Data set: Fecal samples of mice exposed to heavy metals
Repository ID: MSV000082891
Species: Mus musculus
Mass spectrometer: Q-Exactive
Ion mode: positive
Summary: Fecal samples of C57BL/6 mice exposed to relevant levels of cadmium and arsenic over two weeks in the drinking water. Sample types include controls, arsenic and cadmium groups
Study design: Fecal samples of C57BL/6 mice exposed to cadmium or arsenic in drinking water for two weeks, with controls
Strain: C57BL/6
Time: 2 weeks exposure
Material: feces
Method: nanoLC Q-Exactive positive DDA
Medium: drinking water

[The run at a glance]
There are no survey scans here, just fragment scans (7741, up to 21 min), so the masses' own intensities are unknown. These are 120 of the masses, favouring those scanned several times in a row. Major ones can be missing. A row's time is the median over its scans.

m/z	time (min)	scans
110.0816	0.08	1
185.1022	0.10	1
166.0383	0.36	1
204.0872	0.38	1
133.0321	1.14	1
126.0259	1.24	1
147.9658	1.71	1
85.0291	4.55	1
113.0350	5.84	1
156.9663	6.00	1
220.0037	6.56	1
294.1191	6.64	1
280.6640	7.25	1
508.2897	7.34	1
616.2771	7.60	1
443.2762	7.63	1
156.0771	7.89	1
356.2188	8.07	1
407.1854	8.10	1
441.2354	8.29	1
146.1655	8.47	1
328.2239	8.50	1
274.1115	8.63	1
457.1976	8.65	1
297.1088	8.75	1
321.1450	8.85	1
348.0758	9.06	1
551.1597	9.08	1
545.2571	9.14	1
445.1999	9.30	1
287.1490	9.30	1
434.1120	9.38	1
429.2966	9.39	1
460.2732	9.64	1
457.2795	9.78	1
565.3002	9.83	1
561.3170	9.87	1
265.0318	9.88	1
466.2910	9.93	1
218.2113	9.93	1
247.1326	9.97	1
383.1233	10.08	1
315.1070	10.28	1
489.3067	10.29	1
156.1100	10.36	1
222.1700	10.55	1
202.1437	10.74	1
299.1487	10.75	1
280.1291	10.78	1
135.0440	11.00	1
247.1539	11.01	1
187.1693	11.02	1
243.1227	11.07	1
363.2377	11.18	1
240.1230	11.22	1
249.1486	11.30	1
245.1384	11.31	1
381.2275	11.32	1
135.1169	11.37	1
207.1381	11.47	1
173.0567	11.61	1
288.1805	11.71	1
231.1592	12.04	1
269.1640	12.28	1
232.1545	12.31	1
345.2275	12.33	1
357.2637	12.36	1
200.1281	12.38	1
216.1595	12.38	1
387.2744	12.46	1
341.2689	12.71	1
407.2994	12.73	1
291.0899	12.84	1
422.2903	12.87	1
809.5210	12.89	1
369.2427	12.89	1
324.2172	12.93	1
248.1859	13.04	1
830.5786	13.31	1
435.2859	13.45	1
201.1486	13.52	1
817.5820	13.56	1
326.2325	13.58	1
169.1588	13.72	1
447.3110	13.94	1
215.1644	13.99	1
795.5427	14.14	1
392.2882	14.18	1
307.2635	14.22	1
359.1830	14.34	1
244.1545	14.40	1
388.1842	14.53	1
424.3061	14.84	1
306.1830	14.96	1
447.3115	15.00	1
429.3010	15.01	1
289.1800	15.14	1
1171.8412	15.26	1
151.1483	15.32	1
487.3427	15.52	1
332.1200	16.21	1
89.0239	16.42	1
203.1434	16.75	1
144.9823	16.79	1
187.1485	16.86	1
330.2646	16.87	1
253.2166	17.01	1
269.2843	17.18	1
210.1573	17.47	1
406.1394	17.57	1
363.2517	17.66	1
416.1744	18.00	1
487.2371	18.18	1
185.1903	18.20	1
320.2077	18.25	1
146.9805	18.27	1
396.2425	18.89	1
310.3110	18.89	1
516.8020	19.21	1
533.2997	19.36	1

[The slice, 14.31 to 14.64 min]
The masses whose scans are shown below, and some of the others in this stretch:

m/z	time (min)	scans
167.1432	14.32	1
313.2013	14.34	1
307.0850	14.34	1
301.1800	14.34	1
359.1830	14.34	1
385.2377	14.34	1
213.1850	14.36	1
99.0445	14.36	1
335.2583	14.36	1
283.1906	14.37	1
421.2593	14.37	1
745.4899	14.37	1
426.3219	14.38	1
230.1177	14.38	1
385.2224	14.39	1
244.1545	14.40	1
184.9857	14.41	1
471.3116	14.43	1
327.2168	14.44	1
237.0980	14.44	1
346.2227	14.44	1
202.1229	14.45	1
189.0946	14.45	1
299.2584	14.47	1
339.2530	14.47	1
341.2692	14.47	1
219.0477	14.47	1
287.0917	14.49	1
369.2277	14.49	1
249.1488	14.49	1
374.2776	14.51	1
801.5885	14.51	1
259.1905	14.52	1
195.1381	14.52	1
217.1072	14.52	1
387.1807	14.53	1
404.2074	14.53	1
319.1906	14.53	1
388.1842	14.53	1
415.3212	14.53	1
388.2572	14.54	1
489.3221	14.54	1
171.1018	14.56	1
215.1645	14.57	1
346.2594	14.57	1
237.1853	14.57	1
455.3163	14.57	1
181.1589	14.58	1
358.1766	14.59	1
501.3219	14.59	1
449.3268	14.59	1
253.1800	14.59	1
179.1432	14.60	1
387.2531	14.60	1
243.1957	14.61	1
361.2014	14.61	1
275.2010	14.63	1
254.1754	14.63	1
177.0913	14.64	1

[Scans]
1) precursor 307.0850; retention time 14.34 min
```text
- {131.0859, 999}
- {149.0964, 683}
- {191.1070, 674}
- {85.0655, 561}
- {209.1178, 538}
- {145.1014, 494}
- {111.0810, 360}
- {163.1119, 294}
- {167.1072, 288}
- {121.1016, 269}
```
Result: Ion formula probably C12H19O7S+. (p = 0.55).
Annotated peaks: 209.1178: C12H17O3+ | 167.1072: C10H15O2+ | 163.1119: C11H15O+ | 149.0964: C10H13O+ | 145.1014: C11H13+ | 131.0859: C10H11+ | 121.1016: C9H13+ | 111.0810: C7H11O+ | 85.0655: C5H9O+
Ranked candidates for C12H18O7S [M+H]+: Sulfo jasmonate, O=C(O)CC1CCC(=O)C1CC=CCCOS(=O)(=O)O (0.24) | CC(C=CCC1C(=O)CCC1CC(=O)O)OS(=O)(=O)O (0.06) | something else (0.70)

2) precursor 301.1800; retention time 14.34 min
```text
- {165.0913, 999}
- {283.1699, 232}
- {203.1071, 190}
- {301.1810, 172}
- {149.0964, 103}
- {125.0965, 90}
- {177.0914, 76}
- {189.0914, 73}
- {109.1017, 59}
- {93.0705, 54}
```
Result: Ion formula C19H25O3+; adduct and structure open. (p = 0.96).
Annotated peaks: 301.1810: C19H25O3+ precursor | 283.1699: C19H23O2+ | 203.1071: C13H15O2+ | 189.0914: C12H13O2+ | 177.0914: C11H13O2+ | 165.0913: C10H13O2+ | 149.0964: C10H13O+ | 125.0965: C8H13O+ | 109.1017: C8H13+ | 93.0705: C7H9+

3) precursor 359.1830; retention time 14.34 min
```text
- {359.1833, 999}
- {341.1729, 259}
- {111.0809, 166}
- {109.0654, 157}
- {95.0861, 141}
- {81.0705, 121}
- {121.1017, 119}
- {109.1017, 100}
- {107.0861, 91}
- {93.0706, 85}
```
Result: C19H28NaO5+; most likely C19H28O5 as [M+Na]+. No structure assigned. (p = 0.92).
Annotated peaks: 359.1833: C19H28NaO5+ precursor | 341.1729: C19H26NaO4+ | 121.1017: C9H13+ | 111.0809: C7H11O+ | 109.1017: C8H13+ | 109.0654: C7H9O+ | 107.0861: C8H11+ | 95.0861: C7H11+ | 93.0706: C7H9+ | 81.0705: C6H9+

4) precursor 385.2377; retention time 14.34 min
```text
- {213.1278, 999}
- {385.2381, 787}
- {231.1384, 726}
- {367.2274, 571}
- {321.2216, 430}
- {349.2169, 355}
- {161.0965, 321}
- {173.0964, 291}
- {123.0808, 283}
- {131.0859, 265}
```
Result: Ion formula C24H33O4+; adduct and structure open. (p = 1.00). Class: Steroids and steroid derivatives.
Annotated peaks: 385.2381: C24H33O4+ precursor | 367.2274: C24H31O3+ | 349.2169: C24H29O2+ | 321.2216: C23H29O+ | 231.1384: C15H19O2+ | 213.1278: C15H17O+ | 173.0964: C12H13O+ | 161.0965: C11H13O+ | 131.0859: C10H11+ | 123.0808: C8H11O+
Ranked candidates for C24H32O4 [M+H]+: CC(CCC(=O)O)C1CCC2C3C=CC4=CC(=O)CCC4(C)C3CC(=O)C12C (0.24) | something else (0.76)

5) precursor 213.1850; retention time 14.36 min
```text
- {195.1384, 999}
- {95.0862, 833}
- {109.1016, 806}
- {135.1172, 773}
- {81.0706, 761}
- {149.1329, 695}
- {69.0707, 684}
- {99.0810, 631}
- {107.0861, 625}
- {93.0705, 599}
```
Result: C13H25O2+; most likely C13H24O2 as [M+H]+. No structure assigned. (p = 0.96).
Annotated peaks: 149.1329: C11H17+ | 135.1172: C10H15+ | 109.1016: C8H13+ | 107.0861: C8H11+ | 99.0810: C6H11O+ | 95.0862: C7H11+ | 93.0705: C7H9+ | 81.0706: C6H9+ | 69.0707: C5H9+

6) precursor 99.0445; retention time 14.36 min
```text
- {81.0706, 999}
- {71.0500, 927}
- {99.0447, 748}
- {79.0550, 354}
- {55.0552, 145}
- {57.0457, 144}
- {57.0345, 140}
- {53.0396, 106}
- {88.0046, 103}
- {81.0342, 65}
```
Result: Ion formula probably C5H7O2+.

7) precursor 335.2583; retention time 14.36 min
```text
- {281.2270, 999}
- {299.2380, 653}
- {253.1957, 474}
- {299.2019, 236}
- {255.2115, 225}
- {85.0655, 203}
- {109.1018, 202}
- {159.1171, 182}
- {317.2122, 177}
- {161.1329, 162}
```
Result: Ion formula C21H35O3+; adduct and structure open. (p = 1.00). Class: Steroids and steroid derivatives.
Annotated peaks: 299.2380: C21H31O+ | 281.2270: C21H29+ | 255.2115: C19H27+ | 253.1957: C19H25+ | 161.1329: C12H17+ | 159.1171: C12H15+ | 109.1018: C8H13+ | 85.0655: C5H9O+

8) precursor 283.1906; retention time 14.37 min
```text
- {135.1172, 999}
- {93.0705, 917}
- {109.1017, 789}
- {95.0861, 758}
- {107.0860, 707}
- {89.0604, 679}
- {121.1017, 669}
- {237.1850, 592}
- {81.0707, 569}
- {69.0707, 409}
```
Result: C16H27O4+; most likely C16H26O4 as [M+H]+. No structure assigned. (p = 0.96).
Annotated peaks: 237.1850: C15H25O2+ | 135.1172: C10H15+ | 121.1017: C9H13+ | 109.1017: C8H13+ | 107.0860: C8H11+ | 95.0861: C7H11+ | 93.0705: C7H9+ | 81.0707: C6H9+ | 69.0707: C5H9+

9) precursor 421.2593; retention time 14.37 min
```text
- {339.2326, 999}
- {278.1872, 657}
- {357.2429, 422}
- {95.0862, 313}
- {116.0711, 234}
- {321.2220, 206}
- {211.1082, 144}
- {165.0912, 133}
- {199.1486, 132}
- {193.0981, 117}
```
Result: C24H37O6+; most likely C24H36O6 as [M+H]+. No structure assigned. (p = 0.83). Class: Steroids and steroid derivatives.
Annotated peaks: 357.2429: C23H33O3+ | 339.2326: C23H31O2+ | 321.2220: C23H29O+ | 278.1872: C17H26O3+• | 199.1486: C15H19+ | 165.0912: C10H13O2+ | 95.0862: C7H11+

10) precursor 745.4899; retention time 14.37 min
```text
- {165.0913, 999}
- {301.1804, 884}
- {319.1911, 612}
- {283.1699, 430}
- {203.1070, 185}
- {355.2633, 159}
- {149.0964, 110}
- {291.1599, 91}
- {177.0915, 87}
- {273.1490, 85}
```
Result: Tentative formulas, best first: C43H69O10+, score 0.53. The first would be C43H68O10 as [M+H]+. Under C43H69O10+: assigned ions: 355.2633 C24H35O2+, 319.1911 C19H27O4+, 301.1804 C19H25O3+, 291.1599 C17H23O4+, 283.1699 C19H23O2+, 273.1490 C17H21O3+, 203.1070 C13H15O2+, 177.0915 C11H13O2+, 165.0913 C10H13O2+, 149.0964 C10H13O+. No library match.

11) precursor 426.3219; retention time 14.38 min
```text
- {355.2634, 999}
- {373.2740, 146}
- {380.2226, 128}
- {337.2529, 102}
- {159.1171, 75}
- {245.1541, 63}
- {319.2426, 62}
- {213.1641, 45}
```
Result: [M+NH4]+ of C24H40O5; probably Muricholic acid, CC(CCC(=O)O)C1CCC2C3C(O)C(O)C4CC(O)CCC4(C)C3CCC12C or a near isomer. (p = 0.80). Class: Steroids and steroid derivatives.
Annotated peaks: 373.2740: C24H37O3+ | 355.2634: C24H35O2+ | 337.2529: C24H33O+ | 213.1641: C16H21+ | 159.1171: C12H15+
Ranked candidates for C24H40O5 [M+NH4]+: Muricholic acid, CC(CCC(=O)O)C1CCC2C3C(O)C(O)C4CC(O)CCC4(C)C3CCC12C (0.42) | 3beta,5alpha,6beta-Trihydroxycholan-24-oic Acid, CC(CCC(=O)O)C1CCC2C3CC(O)C4(O)CC(O)CCC4(C)C3CCC12C (0.05) | CC(CCC(=O)O)C1CCC2C3C(O)CC4CC(O)CCC4(C)C3C(O)CC12C (0.05) | CC(CCC(=O)O)C1CC2C3C(O)CC4CC(O)CCC4(C)C3CC(O)C2(C)C1 (0.04) | avicholic acid, CC(CCC(=O)O)C1C(O)CC2C3C(O)CC4CC(O)CCC4(C)C3CCC21C (0.04) | something else (0.40)

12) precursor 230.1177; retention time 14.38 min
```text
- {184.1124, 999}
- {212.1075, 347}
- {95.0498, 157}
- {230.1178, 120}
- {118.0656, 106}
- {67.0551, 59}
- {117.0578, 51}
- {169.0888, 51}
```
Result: C14H16NO2+; most likely C14H15NO2 as [M+H]+. No structure assigned. (p = 1.00). Class: Indoles and derivatives.
Annotated peaks: 230.1178: C14H16NO2+ precursor | 212.1075: C14H14NO+ | 184.1124: C13H14N+ | 118.0656: C8H8N+ | 95.0498: C6H7O+ | 67.0551: C5H7+
Ranked candidates for C14H15NO2 [M+H]+: CC1(C)CC1(C(=O)O)c1c[nH]c2ccccc12 (0.07) | CC1(C)CC1(C(=O)O)c1cc2ccccc2[nH]1 (0.04) | something else (0.89)

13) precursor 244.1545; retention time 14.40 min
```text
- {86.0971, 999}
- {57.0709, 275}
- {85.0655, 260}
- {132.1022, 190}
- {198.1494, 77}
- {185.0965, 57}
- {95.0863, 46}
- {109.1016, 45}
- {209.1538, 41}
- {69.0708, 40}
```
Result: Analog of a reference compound (CCCCC(=O)NC(CC(C)C)C(=O)O); mass difference +27.9949, +CO. That gives C12H21NO4 ([M+H]+). The link is tentative.
Annotated peaks: 198.1494: C11H20NO2+ | 132.1022: C6H14NO2+ | 109.1016: C8H13+ | 95.0863: C7H11+ | 86.0971: C5H12N+ | 85.0655: C5H9O+ | 69.0708: C5H9+ | 57.0709: C4H9+

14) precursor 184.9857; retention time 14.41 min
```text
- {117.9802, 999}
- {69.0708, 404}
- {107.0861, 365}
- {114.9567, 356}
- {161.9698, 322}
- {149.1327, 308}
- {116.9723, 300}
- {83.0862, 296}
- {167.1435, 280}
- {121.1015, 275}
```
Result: No confident formula. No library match.

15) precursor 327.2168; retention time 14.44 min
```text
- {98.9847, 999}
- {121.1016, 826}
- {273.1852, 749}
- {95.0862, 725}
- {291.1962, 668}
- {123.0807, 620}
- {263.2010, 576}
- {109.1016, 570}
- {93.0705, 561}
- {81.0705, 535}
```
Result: Ion formula probably C18H31O5+. (p = 0.63).
Annotated peaks: 291.1962: C18H27O3+ | 273.1852: C18H25O2+ | 263.2010: C17H27O2+ | 123.0807: C8H11O+ | 121.1016: C9H13+ | 109.1016: C8H13+ | 95.0862: C7H11+ | 93.0705: C7H9+ | 81.0705: C6H9+

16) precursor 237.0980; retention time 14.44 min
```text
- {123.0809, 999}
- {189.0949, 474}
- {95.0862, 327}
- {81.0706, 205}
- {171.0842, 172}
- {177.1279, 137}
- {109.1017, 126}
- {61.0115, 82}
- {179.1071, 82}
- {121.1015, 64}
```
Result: C10H21O2S2+; most likely C10H20O2S2 as [M+H]+. No structure assigned. (p = 0.77).
Annotated peaks: 189.0949: C9H17O2S+ | 171.0842: C9H15OS+ | 123.0809: C8H11O+ | 121.1015: C9H13+ | 109.1017: C8H13+ | 95.0862: C7H11+ | 81.0706: C6H9+ | 61.0115: C2H5S+
Ranked candidates for C10H20O2S2 [M+H]+: 6,8-bis(methylsulfanyl)octanoic acid, CSCCC(CCCCC(=O)O)SC (0.18) | CSC(CCCCCCC(=O)O)SC (in silico) (0.04) | something else (0.78)

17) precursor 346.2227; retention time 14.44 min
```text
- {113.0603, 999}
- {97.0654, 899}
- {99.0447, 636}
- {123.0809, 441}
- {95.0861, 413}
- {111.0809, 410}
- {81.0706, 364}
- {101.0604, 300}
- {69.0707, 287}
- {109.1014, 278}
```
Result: C17H32NO6+; most likely C17H28O6 as [M+NH4]+. No structure assigned. (p = 0.86).
Annotated peaks: 123.0809: C8H11O+ | 113.0603: C6H9O2+ | 111.0809: C7H11O+ | 109.1014: C8H13+ | 101.0604: C5H9O2+ | 99.0447: C5H7O2+ | 97.0654: C6H9O+ | 95.0861: C7H11+ | 81.0706: C6H9+ | 69.0707: C5H9+

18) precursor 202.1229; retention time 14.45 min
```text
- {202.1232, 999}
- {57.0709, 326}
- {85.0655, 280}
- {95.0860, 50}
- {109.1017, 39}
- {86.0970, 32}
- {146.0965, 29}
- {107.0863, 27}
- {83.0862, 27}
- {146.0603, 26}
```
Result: Ion formula C13H16NO+; adduct and structure open. (p = 1.00).
Annotated peaks: 202.1232: C13H16NO+ precursor | 146.0965: C10H12N+ | 146.0603: C9H8NO+ | 109.1017: C8H13+ | 107.0863: C8H11+ | 95.0860: C7H11+ | 86.0970: C5H12N+ | 85.0655: C5H9O+ | 83.0862: C6H11+ | 57.0709: C4H9+

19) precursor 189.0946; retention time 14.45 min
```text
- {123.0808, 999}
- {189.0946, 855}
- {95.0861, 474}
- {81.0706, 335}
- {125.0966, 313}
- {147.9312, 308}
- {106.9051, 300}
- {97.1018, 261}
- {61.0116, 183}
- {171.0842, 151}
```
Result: Ion formula C9H17O2S+; adduct and structure open. (p = 0.98).
Annotated peaks: 189.0946: C9H17O2S+ precursor | 171.0842: C9H15OS+ | 125.0966: C8H13O+ | 123.0808: C8H11O+ | 97.1018: C7H13+ | 95.0861: C7H11+ | 81.0706: C6H9+ | 61.0116: C2H5S+

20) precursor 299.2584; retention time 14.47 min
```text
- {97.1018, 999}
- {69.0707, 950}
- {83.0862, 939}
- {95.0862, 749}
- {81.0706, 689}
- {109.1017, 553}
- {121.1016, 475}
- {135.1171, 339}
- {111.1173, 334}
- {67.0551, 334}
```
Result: Ion formula C18H35O3+; adduct and structure open. (p = 1.00).
Annotated peaks: 135.1171: C10H15+ | 121.1016: C9H13+ | 111.1173: C8H15+ | 109.1017: C8H13+ | 97.1018: C7H13+ | 95.0862: C7H11+ | 83.0862: C6H11+ | 81.0706: C6H9+ | 69.0707: C5H9+ | 67.0551: C5H7+

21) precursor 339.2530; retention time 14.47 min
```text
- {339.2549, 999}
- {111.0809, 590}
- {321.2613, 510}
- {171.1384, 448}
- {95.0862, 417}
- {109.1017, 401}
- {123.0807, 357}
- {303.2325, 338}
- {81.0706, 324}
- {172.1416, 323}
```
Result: C20H35O4+; most likely C20H34O4 as [M+H]+. No structure assigned. (p = 0.87).
Annotated peaks: 339.2549: C20H35O4+ precursor | 303.2325: C20H31O2+ | 171.1384: C10H19O2+ | 123.0807: C8H11O+ | 111.0809: C7H11O+ | 109.1017: C8H13+ | 95.0862: C7H11+ | 81.0706: C6H9+

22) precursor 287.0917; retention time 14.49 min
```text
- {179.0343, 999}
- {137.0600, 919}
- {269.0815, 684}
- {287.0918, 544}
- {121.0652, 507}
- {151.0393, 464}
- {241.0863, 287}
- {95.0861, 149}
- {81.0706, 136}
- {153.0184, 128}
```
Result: C16H15O5+; most likely C16H14O5 as [M+H]+. No structure assigned. (p = 0.85).
Annotated peaks: 287.0918: C16H15O5+ precursor | 269.0815: C16H13O4+ | 241.0863: C15H13O3+ | 179.0343: C9H7O4+ | 153.0184: C7H5O4+ | 151.0393: C8H7O3+ | 137.0600: C8H9O2+ | 121.0652: C8H9O+ | 81.0706: C6H9+

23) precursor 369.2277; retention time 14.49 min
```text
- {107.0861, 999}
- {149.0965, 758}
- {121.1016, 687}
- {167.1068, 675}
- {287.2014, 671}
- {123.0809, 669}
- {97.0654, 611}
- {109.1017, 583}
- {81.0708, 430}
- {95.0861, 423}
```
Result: Ion formula C20H33O6+; adduct and structure open. (p = 0.90).
Annotated peaks: 287.2014: C19H27O2+ | 167.1068: C10H15O2+ | 149.0965: C10H13O+ | 123.0809: C8H11O+ | 121.1016: C9H13+ | 109.1017: C8H13+ | 107.0861: C8H11+ | 97.0654: C6H9O+ | 95.0861: C7H11+ | 81.0708: C6H9+

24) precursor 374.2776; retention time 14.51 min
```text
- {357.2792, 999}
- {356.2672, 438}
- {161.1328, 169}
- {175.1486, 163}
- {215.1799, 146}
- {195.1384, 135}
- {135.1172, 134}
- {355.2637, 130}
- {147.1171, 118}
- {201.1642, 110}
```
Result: Precursor loses H2O to 356.2672. Low-mass fragments fit 161.1328 C12H17+, 147.1171 C11H15+, 135.1172 C10H15+. No confident formula. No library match.

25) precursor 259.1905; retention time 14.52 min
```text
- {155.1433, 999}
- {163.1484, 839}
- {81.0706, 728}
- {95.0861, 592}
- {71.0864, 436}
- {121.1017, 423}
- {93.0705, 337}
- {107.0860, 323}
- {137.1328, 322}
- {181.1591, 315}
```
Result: C14H27O4+; most likely C14H26O4 as [M+H]+. No structure assigned. (p = 0.95).
Annotated peaks: 181.1591: C12H21O+ | 163.1484: C12H19+ | 155.1433: C10H19O+ | 137.1328: C10H17+ | 121.1017: C9H13+ | 107.0860: C8H11+ | 95.0861: C7H11+ | 93.0705: C7H9+ | 81.0706: C6H9+ | 71.0864: C5H11+
Ranked candidates for C14H26O4 [M+H]+: CCCCCCCCCC(=O)CC(O)CC(=O)O (in silico) (0.17) | something else (0.83)

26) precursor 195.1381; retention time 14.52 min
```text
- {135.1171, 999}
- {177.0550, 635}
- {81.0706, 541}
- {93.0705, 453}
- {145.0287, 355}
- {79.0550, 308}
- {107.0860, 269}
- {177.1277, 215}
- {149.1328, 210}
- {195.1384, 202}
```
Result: Ion formula C12H19O2+; adduct and structure open. (p = 1.00).
Annotated peaks: 195.1384: C12H19O2+ precursor | 177.1277: C12H17O+ | 149.1328: C11H17+ | 135.1171: C10H15+ | 107.0860: C8H11+ | 93.0705: C7H9+ | 81.0706: C6H9+ | 79.0550: C6H7+

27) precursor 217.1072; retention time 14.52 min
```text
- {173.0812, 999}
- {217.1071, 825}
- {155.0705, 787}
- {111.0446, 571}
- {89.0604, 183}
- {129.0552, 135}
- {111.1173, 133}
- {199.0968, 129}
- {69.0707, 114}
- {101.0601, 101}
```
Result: C10H17O5+; most likely C10H16O5 as [M+H]+. No structure assigned. (p = 0.76).
Annotated peaks: 217.1071: C10H17O5+ precursor | 199.0968: C10H15O4+ | 173.0812: C8H13O4+ | 155.0705: C8H11O3+ | 129.0552: C6H9O3+ | 111.1173: C8H15+ | 111.0446: C6H7O2+ | 101.0601: C5H9O2+ | 89.0604: C4H9O2+ | 69.0707: C5H9+
Ranked candidates: Lactone G (AA-DEG), O=C1CCCCC(=O)OCCOCCO1 as [M+H]+ (0.29) | bis(2-hydroxyethyl) hexanedioate, O=C(CCCCC(=O)OCCO)OCCO as [M+H-H2O]+ (0.05) | something else (0.66)

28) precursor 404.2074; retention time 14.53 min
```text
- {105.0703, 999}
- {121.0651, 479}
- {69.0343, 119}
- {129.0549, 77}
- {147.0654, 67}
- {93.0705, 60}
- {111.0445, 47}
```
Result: C22H30NO6+; most likely C22H26O6 as [M+NH4]+. No structure assigned. (p = 0.98).
Annotated peaks: 147.0654: C6H11O4+ | 129.0549: C6H9O3+ | 121.0651: C8H9O+ | 111.0445: C6H7O2+ | 105.0703: C8H9+ | 93.0705: C7H9+ | 69.0343: C4H5O+
Ranked candidates for C22H26O6 [M+NH4]+: Cc1ccc(C2OC3COC(c4ccc(C)cc4)OC3C(C(O)CO)O2)cc1 (0.47) | Cc1ccc(C2OCC(C(O)C(O)C3COC(c4ccc(C)cc4)O3)O2)cc1 (0.09) | Cc1ccccc1C1OC2COC(c3ccccc3C)OC2C(C(O)CO)O1 (0.04) | Cc1ccc(C2OCC(C3OC(c4ccc(C)cc4)OC3C(O)CO)O2)cc1 (0.03) | something else (0.37)

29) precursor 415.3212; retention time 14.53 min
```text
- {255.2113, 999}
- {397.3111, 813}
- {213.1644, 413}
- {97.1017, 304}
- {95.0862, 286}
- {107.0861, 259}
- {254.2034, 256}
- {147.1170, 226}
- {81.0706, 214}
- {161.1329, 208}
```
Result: Ion formula C27H43O3+; adduct and structure open. (p = 1.00). Class: Steroids and steroid derivatives.
Annotated peaks: 397.3111: C27H41O2+ | 255.2113: C19H27+ | 254.2034: C19H26+• | 213.1644: C16H21+ | 161.1329: C12H17+ | 147.1170: C11H15+ | 107.0861: C8H11+ | 97.1017: C7H13+ | 95.0862: C7H11+ | 81.0706: C6H9+

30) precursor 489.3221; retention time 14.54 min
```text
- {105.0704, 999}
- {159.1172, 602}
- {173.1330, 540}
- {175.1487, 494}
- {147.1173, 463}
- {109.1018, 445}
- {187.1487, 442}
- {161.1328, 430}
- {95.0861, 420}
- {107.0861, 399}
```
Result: Low-mass fragments fit 173.1330 C13H17+, 161.1328 C12H17+, 159.1172 C12H15+, 147.1173 C11H15+, 109.1018 C8H13+, 107.0861 C8H11+, 105.0704 C8H9+, 95.0861 C7H11+. No confident formula. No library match.

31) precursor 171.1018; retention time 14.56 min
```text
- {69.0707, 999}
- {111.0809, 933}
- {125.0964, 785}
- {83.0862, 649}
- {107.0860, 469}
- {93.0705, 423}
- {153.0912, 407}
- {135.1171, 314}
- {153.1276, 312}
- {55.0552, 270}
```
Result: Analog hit: 6-[(2Z)-pent-2-en-1-yl]oxan-2-one | CCC=CCC1CCCC(=O)O1 | [M+H]+ | delta +1.9793 | +O -CH2. So [M+H]+ of C9H14O3. The formula is firmer than the structure.
Annotated peaks: 153.0912: C9H13O2+ | 125.0964: C8H13O+ | 111.0809: C7H11O+ | 107.0860: C8H11+ | 93.0705: C7H9+ | 83.0862: C6H11+ | 69.0707: C5H9+ | 55.0552: C4H7+

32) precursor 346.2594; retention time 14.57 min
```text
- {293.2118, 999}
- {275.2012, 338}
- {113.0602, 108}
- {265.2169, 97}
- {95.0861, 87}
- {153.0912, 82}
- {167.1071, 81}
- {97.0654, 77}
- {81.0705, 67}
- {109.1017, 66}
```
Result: C18H36NO5+; most likely C18H32O5 as [M+NH4]+. No structure assigned. (p = 0.96). Class: Fatty Acyls.
Annotated peaks: 293.2118: C18H29O3+ | 275.2012: C18H27O2+ | 265.2169: C17H29O2+ | 167.1071: C10H15O2+ | 153.0912: C9H13O2+ | 113.0602: C6H9O2+ | 109.1017: C8H13+ | 97.0654: C6H9O+ | 95.0861: C7H11+ | 81.0705: C6H9+

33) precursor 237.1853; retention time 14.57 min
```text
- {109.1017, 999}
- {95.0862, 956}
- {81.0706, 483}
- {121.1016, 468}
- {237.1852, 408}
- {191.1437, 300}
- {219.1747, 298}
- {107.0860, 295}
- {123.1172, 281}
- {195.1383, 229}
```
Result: Ion formula C15H25O2+; adduct and structure open. (p = 1.00).
Annotated peaks: 237.1852: C15H25O2+ precursor | 219.1747: C15H23O+ | 195.1383: C12H19O2+ | 191.1437: C13H19O+ | 123.1172: C9H15+ | 121.1016: C9H13+ | 109.1017: C8H13+ | 107.0860: C8H11+ | 95.0862: C7H11+ | 81.0706: C6H9+

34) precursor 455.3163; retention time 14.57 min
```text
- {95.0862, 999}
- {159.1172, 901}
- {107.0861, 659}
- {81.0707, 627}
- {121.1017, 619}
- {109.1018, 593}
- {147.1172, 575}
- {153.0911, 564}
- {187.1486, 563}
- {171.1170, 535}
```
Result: Ion formula C29H43O4+; adduct and structure open. (p = 1.00).
Annotated peaks: 187.1486: C14H19+ | 171.1170: C13H15+ | 159.1172: C12H15+ | 153.0911: C9H13O2+ | 147.1172: C11H15+ | 121.1017: C9H13+ | 109.1018: C8H13+ | 107.0861: C8H11+ | 95.0862: C7H11+ | 81.0707: C6H9+

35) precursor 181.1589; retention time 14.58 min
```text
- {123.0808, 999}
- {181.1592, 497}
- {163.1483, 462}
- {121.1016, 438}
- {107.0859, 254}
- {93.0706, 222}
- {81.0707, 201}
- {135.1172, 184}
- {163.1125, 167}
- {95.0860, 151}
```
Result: Ion formula C12H21O+; adduct and structure open. (p = 1.00).
Annotated peaks: 181.1592: C12H21O+ precursor | 163.1483: C12H19+ | 135.1172: C10H15+ | 123.0808: C8H11O+ | 121.1016: C9H13+ | 107.0859: C8H11+ | 95.0860: C7H11+ | 93.0706: C7H9+ | 81.0707: C6H9+

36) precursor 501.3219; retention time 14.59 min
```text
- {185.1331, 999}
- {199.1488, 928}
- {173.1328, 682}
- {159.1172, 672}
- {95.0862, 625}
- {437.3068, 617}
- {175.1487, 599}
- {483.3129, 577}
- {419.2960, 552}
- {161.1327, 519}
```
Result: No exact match. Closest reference: ilexgeninA, CC1CCC2(C(=O)O)CCC3(C)C(=CCC4C5(C)CCC(O)C(C)(C(=O)O)C5CCC43C)C2C1(C)O ([M+H]+ 503.3367), shifted by -2.0157 (-H2). That gives C30H44O6 ([M+H]+). The scaffold is a hypothesis.
Annotated peaks: 483.3129: C30H43O5+ | 437.3068: C29H41O3+ | 419.2960: C29H39O2+ | 199.1488: C15H19+ | 185.1331: C14H17+ | 175.1487: C13H19+ | 173.1328: C13H17+ | 161.1327: C12H17+ | 159.1172: C12H15+ | 95.0862: C7H11+

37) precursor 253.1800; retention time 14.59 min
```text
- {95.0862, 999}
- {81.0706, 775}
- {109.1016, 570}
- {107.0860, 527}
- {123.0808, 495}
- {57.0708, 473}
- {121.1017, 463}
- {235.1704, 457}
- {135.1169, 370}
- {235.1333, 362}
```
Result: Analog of b-Caryophyllene oxide (C=C1CCC2OC2(C)CCC2C1CC2(C)C); mass difference +31.9898, +O2. Ion C15H25O3+, neutral C15H24O3. Treat the relationship as a lead only.
Annotated peaks: 235.1704: C15H23O2+ | 135.1169: C10H15+ | 123.0808: C8H11O+ | 121.1017: C9H13+ | 109.1016: C8H13+ | 107.0860: C8H11+ | 95.0862: C7H11+ | 81.0706: C6H9+ | 57.0708: C4H9+

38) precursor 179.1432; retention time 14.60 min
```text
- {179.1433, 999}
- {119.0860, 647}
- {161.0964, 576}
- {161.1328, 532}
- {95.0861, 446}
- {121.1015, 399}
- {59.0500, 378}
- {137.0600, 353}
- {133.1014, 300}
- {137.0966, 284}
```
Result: Ion formula C12H19O+; adduct and structure open. (p = 1.00).
Annotated peaks: 179.1433: C12H19O+ precursor | 161.1328: C12H17+ | 137.0966: C9H13O+ | 133.1014: C10H13+ | 121.1015: C9H13+ | 119.0860: C9H11+ | 95.0861: C7H11+ | 59.0500: C3H7O+

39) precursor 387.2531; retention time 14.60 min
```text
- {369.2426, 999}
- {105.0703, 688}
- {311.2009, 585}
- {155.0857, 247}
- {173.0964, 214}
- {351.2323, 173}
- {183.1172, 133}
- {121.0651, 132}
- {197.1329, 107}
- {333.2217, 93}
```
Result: Ion formula C24H35O4+; adduct and structure open. (p = 1.00). Class: Steroids and steroid derivatives.
Annotated peaks: 369.2426: C24H33O3+ | 351.2323: C24H31O2+ | 333.2217: C24H29O+ | 311.2009: C21H27O2+ | 197.1329: C15H17+ | 183.1172: C14H15+ | 173.0964: C12H13O+ | 155.0857: C12H11+ | 121.0651: C8H9O+ | 105.0703: C8H9+
Ranked candidates: 12alpha-hydroxy-3-oxochola-4,6-dien-24-oate, CC(CCC(=O)O)C1CCC2C3C=CC4=CC(=O)CCC4(C)C3CC(O)C12C as [M+H]+ (0.27) | 7alpha,12alpha-dihydroxy-3-oxochol-4-en-24-oate, CC(CCC(=O)O)C1CCC2C3C(O)CC4=CC(=O)CCC4(C)C3CC(O)C12C as [M+H-H2O]+ (0.05) | something else (0.68)

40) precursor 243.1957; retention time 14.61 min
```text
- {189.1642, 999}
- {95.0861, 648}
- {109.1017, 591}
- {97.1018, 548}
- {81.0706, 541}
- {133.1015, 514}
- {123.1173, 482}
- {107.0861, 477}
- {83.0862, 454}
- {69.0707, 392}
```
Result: Ion formula C14H27O3+; adduct and structure open. (p = 1.00).
Annotated peaks: 189.1642: C14H21+ | 133.1015: C10H13+ | 123.1173: C9H15+ | 109.1017: C8H13+ | 107.0861: C8H11+ | 97.1018: C7H13+ | 95.0861: C7H11+ | 83.0862: C6H11+ | 81.0706: C6H9+ | 69.0707: C5H9+

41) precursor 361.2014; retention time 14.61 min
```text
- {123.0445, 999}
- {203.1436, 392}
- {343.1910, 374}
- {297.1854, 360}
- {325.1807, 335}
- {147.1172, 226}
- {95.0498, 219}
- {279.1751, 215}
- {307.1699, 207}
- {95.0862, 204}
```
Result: Ion formula C21H29O5+; adduct and structure open. (p = 1.00). Class: Prenol lipids.
Annotated peaks: 343.1910: C21H27O4+ | 325.1807: C21H25O3+ | 307.1699: C21H23O2+ | 297.1854: C20H25O2+ | 279.1751: C20H23O+ | 203.1436: C14H19O+ | 147.1172: C11H15+ | 123.0445: C7H7O2+ | 95.0862: C7H11+ | 95.0498: C6H7O+

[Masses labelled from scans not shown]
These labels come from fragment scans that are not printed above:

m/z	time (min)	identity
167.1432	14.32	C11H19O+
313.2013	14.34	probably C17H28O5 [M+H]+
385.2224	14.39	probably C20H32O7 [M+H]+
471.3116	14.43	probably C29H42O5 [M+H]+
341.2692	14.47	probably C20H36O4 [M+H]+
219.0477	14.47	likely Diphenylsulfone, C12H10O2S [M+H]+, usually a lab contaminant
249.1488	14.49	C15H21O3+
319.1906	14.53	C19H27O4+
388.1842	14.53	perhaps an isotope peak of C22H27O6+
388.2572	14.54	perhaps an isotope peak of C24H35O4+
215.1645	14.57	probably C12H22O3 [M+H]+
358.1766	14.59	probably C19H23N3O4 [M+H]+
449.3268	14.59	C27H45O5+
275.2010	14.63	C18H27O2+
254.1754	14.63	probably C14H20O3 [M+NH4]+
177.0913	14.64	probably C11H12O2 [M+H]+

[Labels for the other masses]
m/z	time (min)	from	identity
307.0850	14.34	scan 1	tentatively C12H19O7S+
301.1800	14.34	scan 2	C19H25O3+
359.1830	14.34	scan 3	probably C19H28O5 [M+Na]+
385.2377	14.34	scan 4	C24H33O4+
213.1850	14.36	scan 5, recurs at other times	probably C13H24O2 [M+H]+ (perhaps background, or a peak's tail)
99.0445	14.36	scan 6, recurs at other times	tentatively C5H7O2+ (perhaps background, or a peak's tail)
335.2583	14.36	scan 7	C21H35O3+
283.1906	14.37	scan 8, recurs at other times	probably C16H26O4 [M+H]+ (perhaps background, or a peak's tail)
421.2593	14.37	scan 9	probably C24H36O6 [M+H]+
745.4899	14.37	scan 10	unlabelled
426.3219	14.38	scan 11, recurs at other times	likely Muricholic acid or an isomer, C24H40O5 [M+NH4]+ (perhaps background, or a peak's tail)
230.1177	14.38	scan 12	probably C14H15NO2 [M+H]+
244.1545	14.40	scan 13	probably C12H21NO4 [M+H]+
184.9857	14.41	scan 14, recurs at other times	unlabelled (perhaps background, or a peak's tail)
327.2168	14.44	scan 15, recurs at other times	tentatively C18H31O5+ (perhaps background, or a peak's tail)
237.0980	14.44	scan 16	probably C10H20O2S2 [M+H]+
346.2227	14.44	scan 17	probably C17H28O6 [M+NH4]+
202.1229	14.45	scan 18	C13H16NO+
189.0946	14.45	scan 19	C9H17O2S+
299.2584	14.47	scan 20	C18H35O3+
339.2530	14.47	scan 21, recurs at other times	probably C20H34O4 [M+H]+ (perhaps background, or a peak's tail)
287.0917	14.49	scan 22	probably C16H14O5 [M+H]+
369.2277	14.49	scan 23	C20H33O6+
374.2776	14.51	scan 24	unlabelled
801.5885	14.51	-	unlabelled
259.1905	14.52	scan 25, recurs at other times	probably C14H26O4 [M+H]+ (perhaps background, or a peak's tail)
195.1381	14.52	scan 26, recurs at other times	C12H19O2+ (perhaps background, or a peak's tail)
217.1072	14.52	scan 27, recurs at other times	probably C10H16O5 [M+H]+ (perhaps background, or a peak's tail)
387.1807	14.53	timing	probably [M+H]+ of the molecule that gives 404.2074 (C22H26O6)
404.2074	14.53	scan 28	probably C22H26O6 [M+NH4]+
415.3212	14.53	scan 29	C27H43O3+
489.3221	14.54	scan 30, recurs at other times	unlabelled (perhaps background, or a peak's tail)
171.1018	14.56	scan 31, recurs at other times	probably C9H14O3 [M+H]+ (perhaps background, or a peak's tail)
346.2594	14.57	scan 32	probably C18H32O5 [M+NH4]+
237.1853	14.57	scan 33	C15H25O2+
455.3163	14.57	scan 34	C29H43O4+
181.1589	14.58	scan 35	C12H21O+
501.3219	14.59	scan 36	probably C30H44O6 [M+H]+
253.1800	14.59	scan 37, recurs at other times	C15H25O3+ (perhaps background, or a peak's tail)
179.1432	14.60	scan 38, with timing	probably [M+H-2H2O]+ of the molecule that gives 215.1645 (C12H22O3)
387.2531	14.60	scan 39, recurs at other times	C24H35O4+ (perhaps background, or a peak's tail)
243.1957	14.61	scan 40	C14H27O3+
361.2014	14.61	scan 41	C21H29O5+

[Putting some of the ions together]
- At 14.53 min, 2 masses probably come from one molecule, C22H26O6: 404.2074 [M+NH4]+ and 387.1807 [M+H]+.
- At 14.57 min, 2 masses probably come from one molecule, C12H22O3: 215.1645 [M+H]+ and 179.1432 [M+H-2H2O]+.